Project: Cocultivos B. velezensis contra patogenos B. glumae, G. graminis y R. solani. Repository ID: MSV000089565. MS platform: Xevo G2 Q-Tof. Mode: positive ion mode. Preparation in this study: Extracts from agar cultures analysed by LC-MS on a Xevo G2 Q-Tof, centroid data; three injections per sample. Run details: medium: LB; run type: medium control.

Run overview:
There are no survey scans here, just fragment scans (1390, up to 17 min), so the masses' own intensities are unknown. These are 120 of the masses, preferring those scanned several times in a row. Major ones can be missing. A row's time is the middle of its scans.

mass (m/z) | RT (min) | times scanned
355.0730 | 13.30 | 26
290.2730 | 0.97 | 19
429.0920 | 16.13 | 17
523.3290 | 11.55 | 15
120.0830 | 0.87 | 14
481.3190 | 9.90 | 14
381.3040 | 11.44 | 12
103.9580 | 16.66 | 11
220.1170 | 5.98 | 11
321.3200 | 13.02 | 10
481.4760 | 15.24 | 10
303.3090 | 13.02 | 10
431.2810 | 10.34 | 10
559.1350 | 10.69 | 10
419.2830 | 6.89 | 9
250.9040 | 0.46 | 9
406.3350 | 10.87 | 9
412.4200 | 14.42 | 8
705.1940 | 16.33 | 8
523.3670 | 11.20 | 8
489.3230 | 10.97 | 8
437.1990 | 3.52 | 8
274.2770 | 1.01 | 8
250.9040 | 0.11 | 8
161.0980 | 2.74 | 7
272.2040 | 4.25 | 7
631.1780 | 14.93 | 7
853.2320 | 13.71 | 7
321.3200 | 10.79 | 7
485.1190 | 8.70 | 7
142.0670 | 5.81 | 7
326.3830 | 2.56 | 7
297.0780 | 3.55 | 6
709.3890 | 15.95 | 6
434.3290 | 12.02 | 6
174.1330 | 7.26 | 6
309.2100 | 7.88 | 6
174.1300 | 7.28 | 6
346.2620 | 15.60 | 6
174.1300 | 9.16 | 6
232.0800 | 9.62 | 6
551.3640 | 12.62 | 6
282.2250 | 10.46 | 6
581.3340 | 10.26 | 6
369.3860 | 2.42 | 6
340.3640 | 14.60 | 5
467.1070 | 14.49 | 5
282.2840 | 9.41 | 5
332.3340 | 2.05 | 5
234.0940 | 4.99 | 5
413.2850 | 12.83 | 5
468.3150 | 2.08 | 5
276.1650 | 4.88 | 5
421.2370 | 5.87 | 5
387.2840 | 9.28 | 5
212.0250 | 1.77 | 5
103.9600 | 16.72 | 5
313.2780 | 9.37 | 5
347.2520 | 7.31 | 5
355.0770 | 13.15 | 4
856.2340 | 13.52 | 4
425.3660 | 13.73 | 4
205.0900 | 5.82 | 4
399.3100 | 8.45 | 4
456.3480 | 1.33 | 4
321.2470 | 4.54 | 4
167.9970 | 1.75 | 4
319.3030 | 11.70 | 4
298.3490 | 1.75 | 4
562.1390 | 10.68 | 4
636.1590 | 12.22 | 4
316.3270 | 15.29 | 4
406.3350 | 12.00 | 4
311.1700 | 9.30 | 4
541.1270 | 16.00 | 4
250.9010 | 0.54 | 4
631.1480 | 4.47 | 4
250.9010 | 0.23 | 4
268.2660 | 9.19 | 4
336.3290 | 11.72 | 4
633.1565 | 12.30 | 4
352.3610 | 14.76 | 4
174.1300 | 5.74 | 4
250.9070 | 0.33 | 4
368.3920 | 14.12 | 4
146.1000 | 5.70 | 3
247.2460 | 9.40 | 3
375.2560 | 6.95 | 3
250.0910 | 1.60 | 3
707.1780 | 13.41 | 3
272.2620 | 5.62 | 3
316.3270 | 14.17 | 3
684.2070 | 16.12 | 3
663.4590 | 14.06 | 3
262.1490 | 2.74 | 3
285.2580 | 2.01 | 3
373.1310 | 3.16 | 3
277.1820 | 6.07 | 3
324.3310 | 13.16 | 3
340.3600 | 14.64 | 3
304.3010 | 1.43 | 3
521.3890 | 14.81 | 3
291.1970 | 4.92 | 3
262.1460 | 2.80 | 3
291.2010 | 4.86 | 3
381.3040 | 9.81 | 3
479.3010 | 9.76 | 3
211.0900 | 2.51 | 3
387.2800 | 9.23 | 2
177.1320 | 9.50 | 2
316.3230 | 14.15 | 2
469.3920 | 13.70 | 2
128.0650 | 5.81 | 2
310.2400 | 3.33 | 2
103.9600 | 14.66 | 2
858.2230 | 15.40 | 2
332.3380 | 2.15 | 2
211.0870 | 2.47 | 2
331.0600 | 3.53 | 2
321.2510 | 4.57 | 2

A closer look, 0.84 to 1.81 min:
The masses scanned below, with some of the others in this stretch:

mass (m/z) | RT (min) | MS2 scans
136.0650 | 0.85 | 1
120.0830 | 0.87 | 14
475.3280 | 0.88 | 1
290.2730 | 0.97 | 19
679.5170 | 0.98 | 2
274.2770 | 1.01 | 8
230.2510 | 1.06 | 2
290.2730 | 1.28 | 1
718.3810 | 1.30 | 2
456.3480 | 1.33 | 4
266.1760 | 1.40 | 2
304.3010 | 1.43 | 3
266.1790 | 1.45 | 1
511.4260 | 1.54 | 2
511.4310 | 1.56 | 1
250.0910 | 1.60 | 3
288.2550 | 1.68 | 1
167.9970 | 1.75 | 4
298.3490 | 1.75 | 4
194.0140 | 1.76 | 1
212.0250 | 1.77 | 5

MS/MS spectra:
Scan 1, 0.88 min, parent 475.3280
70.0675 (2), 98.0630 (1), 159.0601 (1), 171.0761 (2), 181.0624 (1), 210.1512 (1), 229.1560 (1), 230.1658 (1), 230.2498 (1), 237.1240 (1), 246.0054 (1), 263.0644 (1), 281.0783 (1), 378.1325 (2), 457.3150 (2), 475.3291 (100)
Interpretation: Best ion formula, uncertain: C24H44N4NaO4+. This ion alone may not settle the call.

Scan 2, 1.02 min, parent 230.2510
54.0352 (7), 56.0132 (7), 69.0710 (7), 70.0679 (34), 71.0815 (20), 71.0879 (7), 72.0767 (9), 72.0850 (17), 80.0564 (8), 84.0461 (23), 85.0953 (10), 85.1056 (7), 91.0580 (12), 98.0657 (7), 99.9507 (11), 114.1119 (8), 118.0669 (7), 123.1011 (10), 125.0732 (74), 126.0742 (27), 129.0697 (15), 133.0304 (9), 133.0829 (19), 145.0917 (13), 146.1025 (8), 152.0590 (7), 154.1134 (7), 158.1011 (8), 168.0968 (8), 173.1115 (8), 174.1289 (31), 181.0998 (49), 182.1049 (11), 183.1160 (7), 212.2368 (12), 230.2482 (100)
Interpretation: No formula scored well. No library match.

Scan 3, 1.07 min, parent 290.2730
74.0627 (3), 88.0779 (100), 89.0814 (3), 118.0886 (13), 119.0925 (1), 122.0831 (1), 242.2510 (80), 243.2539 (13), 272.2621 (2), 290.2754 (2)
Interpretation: Best ion formula, uncertain: C16H36NO3+. Some main peaks are unassigned, so the spectrum may be mixed.

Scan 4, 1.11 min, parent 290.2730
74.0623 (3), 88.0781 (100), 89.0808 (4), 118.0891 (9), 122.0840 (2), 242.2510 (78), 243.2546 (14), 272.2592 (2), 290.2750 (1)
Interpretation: Best ion formula, uncertain: C16H36NO3+. Some main peaks are unassigned, so the spectrum may be mixed.

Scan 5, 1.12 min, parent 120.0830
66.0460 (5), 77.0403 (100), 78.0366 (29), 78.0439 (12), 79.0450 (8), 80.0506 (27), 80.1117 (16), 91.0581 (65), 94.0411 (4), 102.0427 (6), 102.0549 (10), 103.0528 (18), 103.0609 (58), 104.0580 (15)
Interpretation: Neutral losses: C3H6 to 78.0366. Fragments with one fitting formula: 80.0506 C5H6N+. No formula scored well. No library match.

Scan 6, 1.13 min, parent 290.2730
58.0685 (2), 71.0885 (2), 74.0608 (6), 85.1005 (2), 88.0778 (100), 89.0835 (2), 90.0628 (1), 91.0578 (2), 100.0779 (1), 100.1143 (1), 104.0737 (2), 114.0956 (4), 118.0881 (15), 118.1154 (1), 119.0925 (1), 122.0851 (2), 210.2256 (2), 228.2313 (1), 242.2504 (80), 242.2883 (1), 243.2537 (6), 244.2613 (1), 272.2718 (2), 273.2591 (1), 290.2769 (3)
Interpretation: Best ion formula, uncertain: C16H36NO3+. Some main peaks are unassigned, so the spectrum may be mixed.

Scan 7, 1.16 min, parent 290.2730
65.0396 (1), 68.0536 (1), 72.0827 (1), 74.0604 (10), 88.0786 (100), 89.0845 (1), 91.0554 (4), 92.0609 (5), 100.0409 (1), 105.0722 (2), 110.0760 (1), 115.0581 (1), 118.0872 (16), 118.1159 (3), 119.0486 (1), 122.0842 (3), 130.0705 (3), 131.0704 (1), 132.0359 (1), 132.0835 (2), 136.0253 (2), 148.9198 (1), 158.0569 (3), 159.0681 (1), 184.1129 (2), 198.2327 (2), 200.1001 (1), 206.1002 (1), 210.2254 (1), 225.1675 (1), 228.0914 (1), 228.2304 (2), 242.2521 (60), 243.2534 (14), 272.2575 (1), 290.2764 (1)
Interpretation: Best ion formula, uncertain: C16H36NO3+. Some main peaks are unassigned, so the spectrum may be mixed.

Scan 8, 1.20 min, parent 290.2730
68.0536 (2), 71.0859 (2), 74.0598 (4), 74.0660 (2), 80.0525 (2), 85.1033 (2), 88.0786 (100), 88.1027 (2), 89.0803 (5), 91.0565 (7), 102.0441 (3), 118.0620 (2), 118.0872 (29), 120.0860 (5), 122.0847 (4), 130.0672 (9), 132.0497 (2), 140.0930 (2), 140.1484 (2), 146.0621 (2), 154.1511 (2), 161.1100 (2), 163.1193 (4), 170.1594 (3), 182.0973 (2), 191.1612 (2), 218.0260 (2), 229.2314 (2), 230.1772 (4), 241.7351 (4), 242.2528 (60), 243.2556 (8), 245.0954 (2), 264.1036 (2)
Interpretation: Best ion formula, uncertain: C16H36NO3+. Some main peaks are unassigned, so the spectrum may be mixed.

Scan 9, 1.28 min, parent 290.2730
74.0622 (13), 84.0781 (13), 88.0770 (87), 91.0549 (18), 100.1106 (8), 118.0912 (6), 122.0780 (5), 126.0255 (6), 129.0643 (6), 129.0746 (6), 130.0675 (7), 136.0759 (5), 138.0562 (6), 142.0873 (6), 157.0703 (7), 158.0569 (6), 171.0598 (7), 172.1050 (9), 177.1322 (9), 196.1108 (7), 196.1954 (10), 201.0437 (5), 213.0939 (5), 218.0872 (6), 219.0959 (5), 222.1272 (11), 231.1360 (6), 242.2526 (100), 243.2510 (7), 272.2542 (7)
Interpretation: Fragments with one fitting formula: 88.0770 C4H10NO+. No formula scored well. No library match.

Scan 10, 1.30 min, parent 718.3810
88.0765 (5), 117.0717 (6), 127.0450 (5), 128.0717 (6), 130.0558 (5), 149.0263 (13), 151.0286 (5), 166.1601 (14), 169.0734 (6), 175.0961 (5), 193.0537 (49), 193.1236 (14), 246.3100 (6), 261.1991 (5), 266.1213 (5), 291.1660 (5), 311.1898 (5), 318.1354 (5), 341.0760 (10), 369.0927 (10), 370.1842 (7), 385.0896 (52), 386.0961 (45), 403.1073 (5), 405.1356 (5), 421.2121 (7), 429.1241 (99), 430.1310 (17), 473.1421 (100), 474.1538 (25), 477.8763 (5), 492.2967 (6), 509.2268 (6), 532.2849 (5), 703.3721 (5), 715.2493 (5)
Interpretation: Fragments with one fitting formula: 166.1601 C11H20N+, 128.0717 C6H10NO2+, 88.0765 C4H10NO+. No formula scored well. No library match.

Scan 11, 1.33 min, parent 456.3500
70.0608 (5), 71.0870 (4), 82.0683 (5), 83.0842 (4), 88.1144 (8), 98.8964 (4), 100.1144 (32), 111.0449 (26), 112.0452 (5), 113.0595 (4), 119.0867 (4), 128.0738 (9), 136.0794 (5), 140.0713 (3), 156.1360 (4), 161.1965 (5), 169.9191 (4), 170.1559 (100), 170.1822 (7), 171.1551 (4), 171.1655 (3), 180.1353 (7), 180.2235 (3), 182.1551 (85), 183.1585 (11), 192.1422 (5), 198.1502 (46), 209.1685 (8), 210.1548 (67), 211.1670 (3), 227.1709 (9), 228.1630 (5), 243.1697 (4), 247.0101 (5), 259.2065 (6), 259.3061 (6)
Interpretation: Fragments with one fitting formula: 170.1559 C10H20NO+, 111.0449 C6H7O2+. No formula scored well. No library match.

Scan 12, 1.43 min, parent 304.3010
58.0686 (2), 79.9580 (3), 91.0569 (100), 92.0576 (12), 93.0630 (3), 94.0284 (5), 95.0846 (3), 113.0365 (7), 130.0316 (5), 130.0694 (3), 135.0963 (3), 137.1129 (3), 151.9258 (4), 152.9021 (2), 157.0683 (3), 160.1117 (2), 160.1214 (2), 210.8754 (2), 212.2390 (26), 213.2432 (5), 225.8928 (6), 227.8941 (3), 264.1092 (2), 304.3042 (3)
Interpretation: Best ion formula, uncertain: C21H38N+. This scan alone may not settle the call. Some main peaks are unassigned, so the spectrum may be mixed.

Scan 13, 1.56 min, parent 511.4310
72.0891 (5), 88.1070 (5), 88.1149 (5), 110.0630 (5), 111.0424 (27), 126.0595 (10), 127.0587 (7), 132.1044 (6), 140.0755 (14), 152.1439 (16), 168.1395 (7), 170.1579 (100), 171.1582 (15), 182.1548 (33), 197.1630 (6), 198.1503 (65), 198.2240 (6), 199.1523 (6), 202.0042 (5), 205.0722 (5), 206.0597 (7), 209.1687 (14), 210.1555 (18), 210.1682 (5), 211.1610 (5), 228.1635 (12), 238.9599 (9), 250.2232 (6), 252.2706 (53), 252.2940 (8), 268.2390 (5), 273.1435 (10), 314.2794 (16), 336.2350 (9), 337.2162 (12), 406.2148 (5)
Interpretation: Fragments with one fitting formula: 168.1395 C10H18NO+, 152.1439 C10H18N+. No formula scored well. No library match.

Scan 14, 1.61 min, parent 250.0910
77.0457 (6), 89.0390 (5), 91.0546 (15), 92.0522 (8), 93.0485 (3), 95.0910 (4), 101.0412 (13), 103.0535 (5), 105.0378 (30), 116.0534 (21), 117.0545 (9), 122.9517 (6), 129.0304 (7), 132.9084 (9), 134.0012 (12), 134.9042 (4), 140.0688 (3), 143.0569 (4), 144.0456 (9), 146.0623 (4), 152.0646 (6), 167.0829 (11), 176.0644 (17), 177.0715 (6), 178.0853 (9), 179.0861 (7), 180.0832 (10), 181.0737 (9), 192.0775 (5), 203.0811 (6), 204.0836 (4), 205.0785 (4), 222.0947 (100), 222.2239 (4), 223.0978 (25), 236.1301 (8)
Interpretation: Neutral losses: CO to 222.0947. Fragments with one fitting formula: 91.0546 C7H7+, 89.0390 C7H5+. No formula scored well. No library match.

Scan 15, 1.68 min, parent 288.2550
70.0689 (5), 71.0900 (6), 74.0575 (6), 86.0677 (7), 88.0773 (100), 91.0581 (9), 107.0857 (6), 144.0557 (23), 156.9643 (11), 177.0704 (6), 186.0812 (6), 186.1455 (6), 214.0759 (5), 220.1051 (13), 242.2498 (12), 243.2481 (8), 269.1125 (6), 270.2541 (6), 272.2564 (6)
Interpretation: Ion C16H34NO3+, likely [M+H]+ of C16H33NO3; structure open. Some main peaks are unassigned, so the spectrum may be mixed.

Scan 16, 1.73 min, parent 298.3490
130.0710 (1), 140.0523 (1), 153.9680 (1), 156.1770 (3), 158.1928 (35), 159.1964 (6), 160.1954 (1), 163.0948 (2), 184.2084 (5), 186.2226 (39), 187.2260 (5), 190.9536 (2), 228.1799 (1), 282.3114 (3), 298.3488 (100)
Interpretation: The ion is C20H44N+. This scan alone may not settle the call.

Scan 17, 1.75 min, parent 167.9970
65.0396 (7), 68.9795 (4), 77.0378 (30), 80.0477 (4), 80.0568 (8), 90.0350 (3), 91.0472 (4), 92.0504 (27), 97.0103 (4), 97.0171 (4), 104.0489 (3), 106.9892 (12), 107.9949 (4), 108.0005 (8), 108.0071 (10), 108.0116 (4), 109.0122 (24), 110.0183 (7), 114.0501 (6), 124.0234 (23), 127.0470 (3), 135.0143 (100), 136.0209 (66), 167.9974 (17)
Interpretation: No formula scored well. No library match.

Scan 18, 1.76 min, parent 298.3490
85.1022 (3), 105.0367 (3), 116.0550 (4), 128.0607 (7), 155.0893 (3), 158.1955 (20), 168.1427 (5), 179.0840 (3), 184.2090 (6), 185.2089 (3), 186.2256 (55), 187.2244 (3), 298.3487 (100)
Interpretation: The ion is C20H44N+. This scan alone may not settle the call.

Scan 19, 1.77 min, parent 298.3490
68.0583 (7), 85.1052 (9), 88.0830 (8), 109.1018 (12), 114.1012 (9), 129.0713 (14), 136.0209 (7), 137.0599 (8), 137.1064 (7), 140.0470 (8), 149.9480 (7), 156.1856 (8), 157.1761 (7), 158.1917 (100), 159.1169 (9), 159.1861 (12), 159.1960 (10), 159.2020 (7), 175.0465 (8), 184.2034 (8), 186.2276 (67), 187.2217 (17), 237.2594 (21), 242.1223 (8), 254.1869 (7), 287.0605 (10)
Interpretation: Fragments with one fitting formula: 158.1917 C10H24N+. No formula scored well. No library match.

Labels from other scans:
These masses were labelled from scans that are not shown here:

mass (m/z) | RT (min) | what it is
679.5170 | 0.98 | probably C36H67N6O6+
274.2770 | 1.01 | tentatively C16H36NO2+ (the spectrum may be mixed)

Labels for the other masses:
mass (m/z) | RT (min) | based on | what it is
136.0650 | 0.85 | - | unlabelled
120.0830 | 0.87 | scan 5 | unlabelled
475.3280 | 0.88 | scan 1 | tentatively C24H44N4NaO4+
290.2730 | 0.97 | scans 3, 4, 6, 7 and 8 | tentatively C16H36NO3+ (the spectrum may be mixed)
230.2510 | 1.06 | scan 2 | unlabelled
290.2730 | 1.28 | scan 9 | unlabelled
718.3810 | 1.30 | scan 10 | unlabelled
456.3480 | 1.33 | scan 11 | unlabelled
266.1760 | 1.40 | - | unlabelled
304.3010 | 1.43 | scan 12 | tentatively C21H38N+ (the spectrum may be mixed)
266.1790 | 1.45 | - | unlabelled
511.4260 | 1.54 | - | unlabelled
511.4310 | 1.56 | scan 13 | unlabelled
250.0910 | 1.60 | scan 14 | unlabelled
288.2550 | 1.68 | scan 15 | probably C16H33NO3 [M+H]+ (the spectrum may be mixed)
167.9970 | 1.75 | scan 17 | unlabelled
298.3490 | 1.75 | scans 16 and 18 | probably C20H44N+
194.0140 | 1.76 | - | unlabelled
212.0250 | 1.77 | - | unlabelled